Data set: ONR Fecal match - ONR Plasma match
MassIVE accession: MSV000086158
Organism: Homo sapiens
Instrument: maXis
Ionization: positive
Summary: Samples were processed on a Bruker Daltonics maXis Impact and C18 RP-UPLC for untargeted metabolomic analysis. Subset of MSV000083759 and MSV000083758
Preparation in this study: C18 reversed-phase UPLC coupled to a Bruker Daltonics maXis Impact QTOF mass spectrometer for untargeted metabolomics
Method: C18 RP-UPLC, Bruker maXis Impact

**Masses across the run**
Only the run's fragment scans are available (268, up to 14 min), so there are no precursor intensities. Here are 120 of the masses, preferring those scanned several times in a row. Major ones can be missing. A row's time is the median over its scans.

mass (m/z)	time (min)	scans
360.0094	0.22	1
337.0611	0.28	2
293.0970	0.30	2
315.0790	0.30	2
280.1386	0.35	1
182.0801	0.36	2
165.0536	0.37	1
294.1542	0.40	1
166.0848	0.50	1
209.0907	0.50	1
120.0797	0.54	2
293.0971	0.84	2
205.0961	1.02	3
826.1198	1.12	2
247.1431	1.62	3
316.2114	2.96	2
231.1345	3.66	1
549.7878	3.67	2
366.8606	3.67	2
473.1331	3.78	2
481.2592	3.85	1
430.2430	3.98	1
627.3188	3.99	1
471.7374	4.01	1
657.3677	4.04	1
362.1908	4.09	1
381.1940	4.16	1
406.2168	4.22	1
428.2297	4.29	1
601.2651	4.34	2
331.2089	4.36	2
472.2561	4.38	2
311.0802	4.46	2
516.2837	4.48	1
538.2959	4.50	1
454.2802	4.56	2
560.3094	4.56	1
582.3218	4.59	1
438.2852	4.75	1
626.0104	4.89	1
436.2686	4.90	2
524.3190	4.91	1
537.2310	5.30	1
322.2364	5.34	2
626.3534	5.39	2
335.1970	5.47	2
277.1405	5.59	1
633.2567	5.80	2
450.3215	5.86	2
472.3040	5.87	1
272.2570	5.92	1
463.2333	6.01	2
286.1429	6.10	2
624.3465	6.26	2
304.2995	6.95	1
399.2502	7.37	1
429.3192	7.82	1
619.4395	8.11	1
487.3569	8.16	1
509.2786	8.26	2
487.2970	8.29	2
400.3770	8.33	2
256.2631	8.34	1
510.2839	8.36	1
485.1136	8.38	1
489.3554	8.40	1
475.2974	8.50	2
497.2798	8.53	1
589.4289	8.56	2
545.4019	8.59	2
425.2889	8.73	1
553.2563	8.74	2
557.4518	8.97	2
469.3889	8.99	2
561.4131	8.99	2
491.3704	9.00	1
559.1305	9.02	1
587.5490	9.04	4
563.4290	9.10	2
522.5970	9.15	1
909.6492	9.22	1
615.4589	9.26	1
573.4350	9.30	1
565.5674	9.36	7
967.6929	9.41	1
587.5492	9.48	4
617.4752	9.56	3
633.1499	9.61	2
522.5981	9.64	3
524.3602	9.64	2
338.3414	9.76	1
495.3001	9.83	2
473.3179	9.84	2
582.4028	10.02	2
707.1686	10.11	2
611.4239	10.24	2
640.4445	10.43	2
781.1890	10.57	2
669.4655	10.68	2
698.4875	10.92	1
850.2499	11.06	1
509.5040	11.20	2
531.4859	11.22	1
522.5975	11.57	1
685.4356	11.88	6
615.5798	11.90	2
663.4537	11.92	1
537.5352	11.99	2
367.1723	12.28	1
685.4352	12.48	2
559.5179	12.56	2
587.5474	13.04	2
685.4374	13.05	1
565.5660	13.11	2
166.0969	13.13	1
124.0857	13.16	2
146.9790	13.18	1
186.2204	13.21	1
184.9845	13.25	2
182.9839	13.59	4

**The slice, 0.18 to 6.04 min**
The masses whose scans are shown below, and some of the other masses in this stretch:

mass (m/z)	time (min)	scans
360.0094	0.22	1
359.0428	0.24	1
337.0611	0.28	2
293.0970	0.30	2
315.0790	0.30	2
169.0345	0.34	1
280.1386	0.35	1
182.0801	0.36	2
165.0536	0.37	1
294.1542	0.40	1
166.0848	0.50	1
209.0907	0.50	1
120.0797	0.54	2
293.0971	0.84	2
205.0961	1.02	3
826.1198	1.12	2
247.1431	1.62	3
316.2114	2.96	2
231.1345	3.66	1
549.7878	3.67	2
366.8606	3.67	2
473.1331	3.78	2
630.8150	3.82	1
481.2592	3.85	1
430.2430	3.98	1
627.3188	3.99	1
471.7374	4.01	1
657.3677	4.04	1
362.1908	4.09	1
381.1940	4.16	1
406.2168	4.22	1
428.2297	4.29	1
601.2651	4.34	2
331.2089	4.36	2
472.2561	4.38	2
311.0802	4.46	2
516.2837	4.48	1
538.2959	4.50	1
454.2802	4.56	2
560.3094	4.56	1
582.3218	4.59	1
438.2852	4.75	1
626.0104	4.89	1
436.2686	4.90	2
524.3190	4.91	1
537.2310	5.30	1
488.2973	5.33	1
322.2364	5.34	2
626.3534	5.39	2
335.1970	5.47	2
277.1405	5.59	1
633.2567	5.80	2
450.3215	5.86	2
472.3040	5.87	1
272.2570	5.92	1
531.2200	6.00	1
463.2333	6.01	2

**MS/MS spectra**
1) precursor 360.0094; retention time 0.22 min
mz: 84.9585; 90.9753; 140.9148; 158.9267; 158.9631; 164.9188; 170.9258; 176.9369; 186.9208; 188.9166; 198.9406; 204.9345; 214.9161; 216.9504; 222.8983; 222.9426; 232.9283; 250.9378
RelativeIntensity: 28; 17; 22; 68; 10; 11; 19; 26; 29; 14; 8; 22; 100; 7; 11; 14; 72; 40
Likely inorganic or metal-containing ion. Estimated probability 0.80.

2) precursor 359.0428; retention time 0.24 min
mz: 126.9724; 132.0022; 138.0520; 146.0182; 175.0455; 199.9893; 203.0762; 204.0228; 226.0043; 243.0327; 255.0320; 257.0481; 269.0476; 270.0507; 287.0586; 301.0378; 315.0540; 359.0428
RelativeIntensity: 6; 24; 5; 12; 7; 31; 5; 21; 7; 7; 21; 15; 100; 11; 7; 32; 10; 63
Candidate ion formulas, none certain: C15H11N4O5S+ 0.19.

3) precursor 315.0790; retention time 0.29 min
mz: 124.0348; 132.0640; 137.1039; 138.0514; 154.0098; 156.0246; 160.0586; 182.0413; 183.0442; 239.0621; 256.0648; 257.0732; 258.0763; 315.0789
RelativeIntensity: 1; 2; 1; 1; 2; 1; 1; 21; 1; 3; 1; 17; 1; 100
C10H16N2O8, seen as [M+Na]+. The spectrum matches EDTA, O=C(O)CN(CCN(CC(=O)O)CC(=O)O)CC(=O)O (MSI level 2). Compound class: Organic acids and derivatives / Carboxylic acids and derivatives.
Assigned peaks: m/z 315.0789 precursor | m/z 182.0413 C6H9NNaO4+ | m/z 156.0246 C4H7NNaO4+ | m/z 154.0098 C4H5NNaO4+ | m/z 138.0514 C5H9NNaO2+

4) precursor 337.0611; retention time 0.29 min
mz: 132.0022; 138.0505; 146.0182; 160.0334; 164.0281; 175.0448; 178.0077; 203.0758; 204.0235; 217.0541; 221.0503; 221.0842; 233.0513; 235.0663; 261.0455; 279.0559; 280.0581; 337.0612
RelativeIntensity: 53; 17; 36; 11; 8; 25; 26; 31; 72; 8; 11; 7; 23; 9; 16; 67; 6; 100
Comes out with scan 3, and the two masses fit one molecule, C10H16N2O8, as [M+Na]+ there and [M+2Na-H]+ here. From this scan alone: Candidate ion formulas, none certain: C9H13N4O10+ 0.10.

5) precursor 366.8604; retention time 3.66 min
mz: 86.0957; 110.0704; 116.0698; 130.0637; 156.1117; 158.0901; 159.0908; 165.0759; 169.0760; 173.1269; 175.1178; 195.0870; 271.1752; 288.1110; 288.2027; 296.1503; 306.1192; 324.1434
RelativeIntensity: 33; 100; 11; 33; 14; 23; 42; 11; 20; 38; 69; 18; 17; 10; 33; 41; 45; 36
By mass alone: 116.0698 C5H10NO2+, 86.0957 C5H12N+. Possible markers: 86.0957 (leucine or isoleucine immonium).

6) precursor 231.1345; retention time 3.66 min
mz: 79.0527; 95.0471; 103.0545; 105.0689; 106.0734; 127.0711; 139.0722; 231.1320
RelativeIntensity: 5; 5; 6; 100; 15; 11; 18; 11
C11H15N6+; most likely C11H14N6 as [M+H]+. No structure assigned. Estimated probability 0.79. Likely class: Benzene and substituted derivatives.
Candidates for C11H14N6 [M+H]+, with the chance of each: 2-N-[(2-methylphenyl)methyl]-1,3,5-triazine-2,4,6-triamine, Cc1ccccc1CNc1nc(N)nc(N)n1: 0.50 | 2-N-[(4-methylphenyl)methyl]-1,3,5-triazine-2,4,6-triamine, Cc1ccc(CNc2nc(N)nc(N)n2)cc1: 0.04 | something else: 0.46
Assigned peaks: m/z 231.1320 precursor | m/z 79.0527 C6H7+

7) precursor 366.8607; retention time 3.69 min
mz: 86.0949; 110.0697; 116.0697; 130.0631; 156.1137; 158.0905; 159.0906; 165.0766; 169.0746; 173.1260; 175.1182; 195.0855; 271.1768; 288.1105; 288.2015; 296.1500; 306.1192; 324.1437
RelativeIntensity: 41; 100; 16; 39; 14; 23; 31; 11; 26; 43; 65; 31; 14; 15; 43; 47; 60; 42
By mass alone: 116.0697 C5H10NO2+, 86.0949 C5H12N+. Possible markers: 86.0949 (leucine or isoleucine immonium).

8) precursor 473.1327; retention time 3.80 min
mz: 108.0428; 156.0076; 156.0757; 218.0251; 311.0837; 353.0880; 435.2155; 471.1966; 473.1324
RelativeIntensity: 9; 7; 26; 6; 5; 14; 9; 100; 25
C18H25N4O9S+; most likely C18H24N4O9S as [M+H]+. No structure assigned.

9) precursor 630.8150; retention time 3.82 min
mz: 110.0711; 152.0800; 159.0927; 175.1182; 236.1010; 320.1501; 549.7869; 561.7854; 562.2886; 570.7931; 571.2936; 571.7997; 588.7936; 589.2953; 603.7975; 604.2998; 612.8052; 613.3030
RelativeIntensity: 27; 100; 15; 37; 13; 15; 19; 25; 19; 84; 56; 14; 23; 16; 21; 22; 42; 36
Mass differences fit H2O to 612.8052, HCN to 603.7975, C2H4O2 to 570.7931.

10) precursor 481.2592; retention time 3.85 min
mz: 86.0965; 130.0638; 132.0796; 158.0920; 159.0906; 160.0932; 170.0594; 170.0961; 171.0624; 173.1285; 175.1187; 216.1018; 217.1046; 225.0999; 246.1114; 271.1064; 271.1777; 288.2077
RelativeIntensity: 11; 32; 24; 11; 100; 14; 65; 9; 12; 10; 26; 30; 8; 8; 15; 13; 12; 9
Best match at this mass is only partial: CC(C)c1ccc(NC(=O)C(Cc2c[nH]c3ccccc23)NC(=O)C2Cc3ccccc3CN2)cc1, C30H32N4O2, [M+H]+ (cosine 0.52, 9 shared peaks). By mass alone: 86.0965 C5H12N+.

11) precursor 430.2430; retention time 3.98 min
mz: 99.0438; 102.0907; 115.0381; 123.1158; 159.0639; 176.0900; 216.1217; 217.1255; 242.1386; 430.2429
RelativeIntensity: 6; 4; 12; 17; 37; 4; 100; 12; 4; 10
[M+H]+ of C21H35NO8, probably COC(=O)CCC(=O)OCCN1C(C)(C)CC(OC(=O)CCC(=O)OC)CC1(C)C. Estimated probability 0.78. Likely class: Carboxylic acids and derivatives.
Candidates for C21H35NO8 [M+H]+, with the chance of each: COC(=O)CCC(=O)OCCN1C(C)(C)CC(OC(=O)CCC(=O)OC)CC1(C)C: 0.78 | something else: 0.22
Assigned peaks: m/z 430.2429 precursor | m/z 242.1386 C12H20NO4+ | m/z 216.1217 C10H18NO4+ | m/z 176.0900 C7H14NO4+ | m/z 159.0639 C7H11O4+ (*CCOC(=O)CCC(=O)OC) | m/z 123.1158 C9H15+ | m/z 115.0381 C5H7O3+ (*C(=O)CCC(=O)OC) | m/z 102.0907 C5H12NO+ | m/z 99.0438 C5H7O2+

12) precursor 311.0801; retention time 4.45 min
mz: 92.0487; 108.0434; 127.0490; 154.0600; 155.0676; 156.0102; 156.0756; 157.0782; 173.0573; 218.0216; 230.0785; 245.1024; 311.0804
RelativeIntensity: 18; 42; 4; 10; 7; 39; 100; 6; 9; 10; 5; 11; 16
[M+H]+ of C12H14N4O4S, probably Sulfadimethoxine, COc1cc(NS(=O)(=O)c2ccc(N)cc2)nc(OC)n1. Estimated probability 0.79. Likely class: Benzene and substituted derivatives.
Candidates for C12H14N4O4S [M+H]+, with the chance of each: Sulfadimethoxine, COc1cc(NS(=O)(=O)c2ccc(N)cc2)nc(OC)n1: 0.79 | sulphamoprine, COc1cc(OC)nc(NS(=O)(=O)c2ccc(N)cc2)n1: 0.09 | Sulfadoxine, COc1ncnc(NS(=O)(=O)c2ccc(N)cc2)c1OC: 0.05 | something else: 0.07
Assigned peaks: m/z 311.0804 precursor | m/z 245.1024 C12H13N4O2+ | m/z 218.0216 C6H8N3O4S+ (*S(=O)(=O)Nc1cc(OC)nc(OC)n1) | m/z 156.0756 C6H10N3O2+ (*Nc1cc(OC)nc(OC)n1) | m/z 156.0102 C6H6NO2S+ (*S(=O)(=O)c1ccc(N)cc1) | m/z 154.0600 C6H8N3O2+ (*Nc1cc(OC)nc(OC)n1) | m/z 127.0490 C5H7N2O2+ | m/z 108.0434 C6H6NO+ | m/z 92.0487 C6H6N+ (*c1ccc(N)cc1)

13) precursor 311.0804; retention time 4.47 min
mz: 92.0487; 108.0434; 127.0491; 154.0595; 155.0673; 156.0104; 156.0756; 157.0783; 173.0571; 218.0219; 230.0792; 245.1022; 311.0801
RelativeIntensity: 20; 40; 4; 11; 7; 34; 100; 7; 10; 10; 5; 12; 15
[M+H]+ of C12H14N4O4S, probably Sulfadimethoxine, COc1cc(NS(=O)(=O)c2ccc(N)cc2)nc(OC)n1. Estimated probability 0.79. Likely class: Benzene and substituted derivatives.
Candidates for C12H14N4O4S [M+H]+, with the chance of each: Sulfadimethoxine, COc1cc(NS(=O)(=O)c2ccc(N)cc2)nc(OC)n1: 0.79 | sulphamoprine, COc1cc(OC)nc(NS(=O)(=O)c2ccc(N)cc2)n1: 0.09 | Sulfadoxine, COc1ncnc(NS(=O)(=O)c2ccc(N)cc2)c1OC: 0.05 | something else: 0.07
Assigned peaks: m/z 311.0801 precursor | m/z 245.1022 C12H13N4O2+ | m/z 218.0219 C6H8N3O4S+ (*S(=O)(=O)Nc1cc(OC)nc(OC)n1) | m/z 156.0756 C6H10N3O2+ (*Nc1cc(OC)nc(OC)n1) | m/z 156.0104 C6H6NO2S+ (*S(=O)(=O)c1ccc(N)cc1) | m/z 154.0595 C6H8N3O2+ (*Nc1cc(OC)nc(OC)n1) | m/z 127.0491 C5H7N2O2+ | m/z 108.0434 C6H6NO+ | m/z 92.0487 C6H6N+ (*c1ccc(N)cc1)

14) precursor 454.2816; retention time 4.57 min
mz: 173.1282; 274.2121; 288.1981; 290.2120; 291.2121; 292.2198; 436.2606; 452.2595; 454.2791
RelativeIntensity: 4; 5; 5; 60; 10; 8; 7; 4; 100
C24H40NO7+; most likely C24H39NO7 as [M+H]+. No structure assigned. Estimated probability 0.83.
Assigned peaks: m/z 454.2791 precursor | m/z 291.2121 C15H31O5+ | m/z 290.2120 C18H28NO2+

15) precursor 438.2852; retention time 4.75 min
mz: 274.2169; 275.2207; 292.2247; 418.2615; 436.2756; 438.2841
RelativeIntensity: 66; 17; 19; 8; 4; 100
Ion formula probably C24H40NO6+. Estimated probability 0.57.
Assigned peaks: m/z 438.2841 precursor | m/z 292.2247 C18H30NO2+ | m/z 274.2169 C18H28NO+

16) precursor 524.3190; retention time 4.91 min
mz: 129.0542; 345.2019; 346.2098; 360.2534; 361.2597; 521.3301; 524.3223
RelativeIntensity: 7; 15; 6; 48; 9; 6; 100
C28H46NO8+; most likely C28H45NO8 as [M+H]+. No structure assigned. A better scan would help confirm this. Estimated probability 0.83.
Assigned peaks: m/z 524.3223 precursor | m/z 360.2534 C22H34NO3+ | m/z 345.2019 C21H29O4+ | m/z 129.0542 C6H9O3+

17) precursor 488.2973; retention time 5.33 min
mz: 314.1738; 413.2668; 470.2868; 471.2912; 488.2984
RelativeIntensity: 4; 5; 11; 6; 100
C26H43NNaO6+; most likely C26H43NO6 as [M+Na]+. No structure assigned. Estimated probability 0.78. Likely class: Steroids and steroid derivatives.
Candidates for C26H43NO6 [M+Na]+, with the chance of each: CC(CCC(=O)NCC(=O)O)C1CCC2C3(O)CCC4CC(O)CCC4(C)C3CC(O)C12C: 0.19 | something else: 0.81
Assigned peaks: m/z 488.2984 precursor | m/z 470.2868 C26H41NNaO5+

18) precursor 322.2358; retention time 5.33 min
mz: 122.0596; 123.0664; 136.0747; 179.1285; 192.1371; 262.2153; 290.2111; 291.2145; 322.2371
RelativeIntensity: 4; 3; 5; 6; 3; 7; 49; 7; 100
Tentatively methyl 12-(5-hydroxy-6-methyl-2-pyridinyl)dodecanoate, COC(=O)CCCCCCCCCCCc1ccc(O)c(C)n1 or a related isomer (C19H31NO3, [M+H]+). Estimated probability 0.51.
Candidates for C19H31NO3 [M+H]+, with the chance of each: methyl 12-(5-hydroxy-6-methyl-2-pyridinyl)dodecanoate, COC(=O)CCCCCCCCCCCc1ccc(O)c(C)n1: 0.27 | something else: 0.73
Assigned peaks: m/z 322.2371 precursor | m/z 290.2111 C18H28NO2+ | m/z 262.2153 C17H28NO+ | m/z 192.1371 C12H18NO+ | m/z 136.0747 C8H10NO+ | m/z 122.0596 C7H8NO+

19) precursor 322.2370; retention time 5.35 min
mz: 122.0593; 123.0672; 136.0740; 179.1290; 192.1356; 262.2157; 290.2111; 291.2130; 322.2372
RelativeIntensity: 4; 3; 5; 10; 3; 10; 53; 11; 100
Tentatively methyl 12-(5-hydroxy-6-methyl-2-pyridinyl)dodecanoate, COC(=O)CCCCCCCCCCCc1ccc(O)c(C)n1 or a related isomer (C19H31NO3, [M+H]+). Estimated probability 0.50.
Candidates for C19H31NO3 [M+H]+, with the chance of each: methyl 12-(5-hydroxy-6-methyl-2-pyridinyl)dodecanoate, COC(=O)CCCCCCCCCCCc1ccc(O)c(C)n1: 0.27 | something else: 0.73
Assigned peaks: m/z 322.2372 precursor | m/z 290.2111 C18H28NO2+ | m/z 262.2157 C17H28NO+ | m/z 192.1356 C12H18NO+ | m/z 136.0740 C8H10NO+ | m/z 122.0593 C7H8NO+

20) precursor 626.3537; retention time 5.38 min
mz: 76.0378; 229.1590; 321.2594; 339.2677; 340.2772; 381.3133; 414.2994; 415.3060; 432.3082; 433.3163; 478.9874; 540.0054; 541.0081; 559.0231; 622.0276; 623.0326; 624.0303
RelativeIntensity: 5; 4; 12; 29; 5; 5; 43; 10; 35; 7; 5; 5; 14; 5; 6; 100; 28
C32H52NO11+; most likely C32H51NO11 as [M+H]+. No structure assigned. Much of the strong signal is not assigned to this ion.

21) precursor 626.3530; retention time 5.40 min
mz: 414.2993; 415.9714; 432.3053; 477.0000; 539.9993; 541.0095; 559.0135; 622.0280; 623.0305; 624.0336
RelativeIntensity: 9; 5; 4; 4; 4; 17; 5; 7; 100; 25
Composition C32H52NO11+; not identified further. Much of the strong signal is not assigned to this ion.

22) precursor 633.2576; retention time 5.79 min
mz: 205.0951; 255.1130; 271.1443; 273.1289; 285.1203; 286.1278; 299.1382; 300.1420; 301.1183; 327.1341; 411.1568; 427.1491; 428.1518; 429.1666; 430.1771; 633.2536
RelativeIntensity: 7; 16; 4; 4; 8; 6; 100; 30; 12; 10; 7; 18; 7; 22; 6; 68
Ion formula probably C33H37N4O9+. Estimated probability 0.66.
Assigned peaks: m/z 633.2536 precursor | m/z 411.1568 C27H23O4+ | m/z 286.1278 C13H20NO6+ | m/z 285.1203 C16H17N2O3+ | m/z 205.0951 C11H13N2O2+

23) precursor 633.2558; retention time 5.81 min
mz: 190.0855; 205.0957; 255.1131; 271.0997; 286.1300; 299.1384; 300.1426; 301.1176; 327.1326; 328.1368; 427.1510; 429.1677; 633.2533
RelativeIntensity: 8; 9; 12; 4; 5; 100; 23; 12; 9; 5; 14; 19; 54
Ion formula probably C33H37N4O9+. Estimated probability 0.66.
Assigned peaks: m/z 633.2533 precursor | m/z 429.1677 C27H25O5+ | m/z 328.1368 C15H22NO7+ | m/z 286.1300 C19H16N3+ | m/z 205.0957 C11H13N2O2+ | m/z 190.0855 C11H12NO2+

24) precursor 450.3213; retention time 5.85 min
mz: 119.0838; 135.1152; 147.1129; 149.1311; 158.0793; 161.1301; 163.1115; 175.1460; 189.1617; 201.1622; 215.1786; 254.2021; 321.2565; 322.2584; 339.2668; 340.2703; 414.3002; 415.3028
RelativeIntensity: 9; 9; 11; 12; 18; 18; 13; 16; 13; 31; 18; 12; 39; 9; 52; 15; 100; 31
[M+H]+ of C26H43NO5, probably Glycoursodeoxycholic acid, CC(CCC(=O)NCC(=O)O)C1CCC2C3C(O)CC4CC(O)CCC4(C)C3CCC12C. Estimated probability 0.83. Likely class: Steroids and steroid derivatives.
Candidates for C26H43NO5 [M+H]+, with the chance of each: Glycoursodeoxycholic acid, CC(CCC(=O)NCC(=O)O)C1CCC2C3C(O)CC4CC(O)CCC4(C)C3CCC12C: 0.83 | glycodeoxycholic acid, CC(CCC(=O)NCC(=O)O)C1CCC2C3CCC4CC(O)CCC4(C)C3CC(O)C12C: 0.03 | something else: 0.14
Assigned peaks: m/z 414.3002 C26H40NO3+ | m/z 339.2668 C24H35O+ | m/z 321.2565 C24H33+ | m/z 215.1786 C16H23+ | m/z 201.1622 C15H21+ | m/z 189.1617 C14H21+ | m/z 175.1460 C13H19+ | m/z 163.1115 C11H15O+ | m/z 161.1301 C12H17+ | m/z 158.0793 C7H12NO3+ (*C(C)CCC(=O)NCC(=O)O) | m/z 149.1311 C11H17+ | m/z 135.1152 C10H15+ | m/z 119.0838 C9H11+

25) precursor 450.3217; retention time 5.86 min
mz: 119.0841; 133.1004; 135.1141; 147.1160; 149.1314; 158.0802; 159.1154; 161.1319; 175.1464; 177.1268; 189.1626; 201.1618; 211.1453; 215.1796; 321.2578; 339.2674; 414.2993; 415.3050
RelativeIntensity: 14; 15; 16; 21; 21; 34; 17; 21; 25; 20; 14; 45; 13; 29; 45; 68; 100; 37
[M+H]+ of C26H43NO5, probably Glycoursodeoxycholic acid, CC(CCC(=O)NCC(=O)O)C1CCC2C3C(O)CC4CC(O)CCC4(C)C3CCC12C. Estimated probability 0.83. Likely class: Steroids and steroid derivatives.
Candidates for C26H43NO5 [M+H]+, with the chance of each: Glycoursodeoxycholic acid, CC(CCC(=O)NCC(=O)O)C1CCC2C3C(O)CC4CC(O)CCC4(C)C3CCC12C: 0.83 | glycodeoxycholic acid, CC(CCC(=O)NCC(=O)O)C1CCC2C3CCC4CC(O)CCC4(C)C3CC(O)C12C: 0.03 | something else: 0.14
Assigned peaks: m/z 414.2993 C26H40NO3+ | m/z 339.2674 C24H35O+ | m/z 215.1796 C16H23+ | m/z 211.1453 C16H19+ | m/z 201.1618 C15H21+ | m/z 189.1626 C14H21+ | m/z 177.1268 C12H17O+ | m/z 175.1464 C13H19+ | m/z 161.1319 C12H17+ | m/z 159.1154 C12H15+ | m/z 158.0802 C7H12NO3+ (*C(C)CCC(=O)NCC(=O)O) | m/z 149.1314 C11H17+ | m/z 147.1160 C11H15+ | m/z 133.1004 C10H13+ | m/z 119.0841 C9H11+

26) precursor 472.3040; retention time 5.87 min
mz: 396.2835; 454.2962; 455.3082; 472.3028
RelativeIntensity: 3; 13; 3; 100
Elutes with scan 24, and together they fit one molecule, C26H43NO5, as [M+H]+ there and [M+Na]+ here. So this ion is probably C26H43NNaO5+.

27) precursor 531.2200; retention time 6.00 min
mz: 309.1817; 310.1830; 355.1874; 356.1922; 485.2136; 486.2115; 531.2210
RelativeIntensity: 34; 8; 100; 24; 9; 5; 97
C26H36NaO10+; most likely C26H36O10 as [M+Na]+. No structure assigned. Estimated probability 0.90.
Assigned peaks: m/z 531.2210 precursor | m/z 485.2136 C25H34NaO8+

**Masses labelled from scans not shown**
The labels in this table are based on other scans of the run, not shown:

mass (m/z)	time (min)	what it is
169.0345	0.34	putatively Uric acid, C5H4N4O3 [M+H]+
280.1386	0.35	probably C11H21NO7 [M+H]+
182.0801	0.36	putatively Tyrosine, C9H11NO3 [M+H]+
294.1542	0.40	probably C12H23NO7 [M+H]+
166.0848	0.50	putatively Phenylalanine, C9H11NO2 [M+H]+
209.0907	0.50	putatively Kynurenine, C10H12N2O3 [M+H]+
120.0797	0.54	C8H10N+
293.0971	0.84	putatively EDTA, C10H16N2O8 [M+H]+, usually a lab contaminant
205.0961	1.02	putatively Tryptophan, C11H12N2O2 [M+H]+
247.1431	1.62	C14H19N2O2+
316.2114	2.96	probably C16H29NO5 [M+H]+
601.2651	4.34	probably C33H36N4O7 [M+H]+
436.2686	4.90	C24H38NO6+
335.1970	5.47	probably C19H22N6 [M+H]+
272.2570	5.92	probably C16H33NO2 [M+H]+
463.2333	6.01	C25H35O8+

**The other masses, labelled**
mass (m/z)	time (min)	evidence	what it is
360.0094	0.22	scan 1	probably an inorganic or metal-containing ion
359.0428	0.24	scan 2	unknown
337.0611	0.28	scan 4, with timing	probably [M+2Na-H]+ of the molecule that gives 315.0790 (putatively EDTA), usually a lab contaminant
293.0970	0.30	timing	probably [M+H]+ of the molecule that gives 315.0790 (putatively EDTA), usually a lab contaminant
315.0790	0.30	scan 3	putatively EDTA, C10H16N2O8 [M+Na]+, usually a lab contaminant
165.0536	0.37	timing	probably [M+H-NH3]+ of the molecule that gives 182.0801 (putatively Tyrosine)
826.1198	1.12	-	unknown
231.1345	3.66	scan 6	probably C11H14N6 [M+H]+
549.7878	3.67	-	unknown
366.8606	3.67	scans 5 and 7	unknown
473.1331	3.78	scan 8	probably C18H24N4O9S [M+H]+
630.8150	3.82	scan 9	unknown
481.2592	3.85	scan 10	unknown
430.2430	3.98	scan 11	likely COC(=O)CCC(=O)OCCN1C(C)(C)CC(OC(=O)CCC(=O)OC)CC1(C)C, C21H35NO8 [M+H]+, usually a lab contaminant
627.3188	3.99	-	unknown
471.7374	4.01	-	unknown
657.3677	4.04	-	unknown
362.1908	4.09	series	likely a PEG-type polymer or detergent, one of a series 44.026 Da apart in neutral mass
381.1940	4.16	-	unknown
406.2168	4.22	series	likely a PEG-type polymer or detergent, one of a series 44.026 Da apart in neutral mass
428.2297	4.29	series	likely a PEG-type polymer or detergent, one of a series 44.026 Da apart in neutral mass
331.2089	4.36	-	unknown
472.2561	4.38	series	likely a PEG-type polymer or detergent, one of a series 44.026 Da apart in neutral mass
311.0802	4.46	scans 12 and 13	likely Sulfadimethoxine, C12H14N4O4S [M+H]+, often an added standard
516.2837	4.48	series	likely a PEG-type polymer or detergent, one of a series 44.026 Da apart in neutral mass
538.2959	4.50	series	likely a PEG-type polymer or detergent, one of a series 44.026 Da apart in neutral mass
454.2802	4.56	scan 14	probably C24H39NO7 [M+H]+
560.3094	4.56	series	likely a PEG-type polymer or detergent, one of a series 44.026 Da apart in neutral mass
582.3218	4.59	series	likely a PEG-type polymer or detergent, one of a series 44.026 Da apart in neutral mass
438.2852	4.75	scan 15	tentatively C24H40NO6+
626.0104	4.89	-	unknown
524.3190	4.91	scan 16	probably C28H45NO8 [M+H]+
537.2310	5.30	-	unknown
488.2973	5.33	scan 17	probably C26H43NO6 [M+Na]+
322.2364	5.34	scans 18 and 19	tentatively methyl 12-(5-hydroxy-6-methyl-2-pyridinyl)dodecanoate or an isomer, C19H31NO3 [M+H]+
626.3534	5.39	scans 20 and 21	probably C32H51NO11 [M+H]+ (the spectrum may be mixed)
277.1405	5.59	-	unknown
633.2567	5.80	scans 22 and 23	tentatively C33H37N4O9+
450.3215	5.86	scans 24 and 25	likely Glycoursodeoxycholic acid, C26H43NO5 [M+H]+
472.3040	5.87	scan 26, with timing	probably [M+Na]+ of the molecule that gives 450.3215 (likely Glycoursodeoxycholic acid)
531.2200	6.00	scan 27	probably C26H36O10 [M+Na]+

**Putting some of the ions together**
- At 0.30 min, 3 masses probably come from one molecule, putatively EDTA (C10H16N2O8), usually a lab contaminant: 315.0790 [M+Na]+, 293.0970 [M+H]+ and 337.0611 [M+2Na-H]+.
- At 0.36 min, 2 masses probably come from one molecule, putatively Tyrosine (C9H11NO3): 182.0801 [M+H]+ and 165.0536 [M+H-NH3]+.
- At 5.86 min, 2 masses probably come from one molecule, likely Glycoursodeoxycholic acid (C26H43NO5): 450.3215 [M+H]+ and 472.3040 [M+Na]+.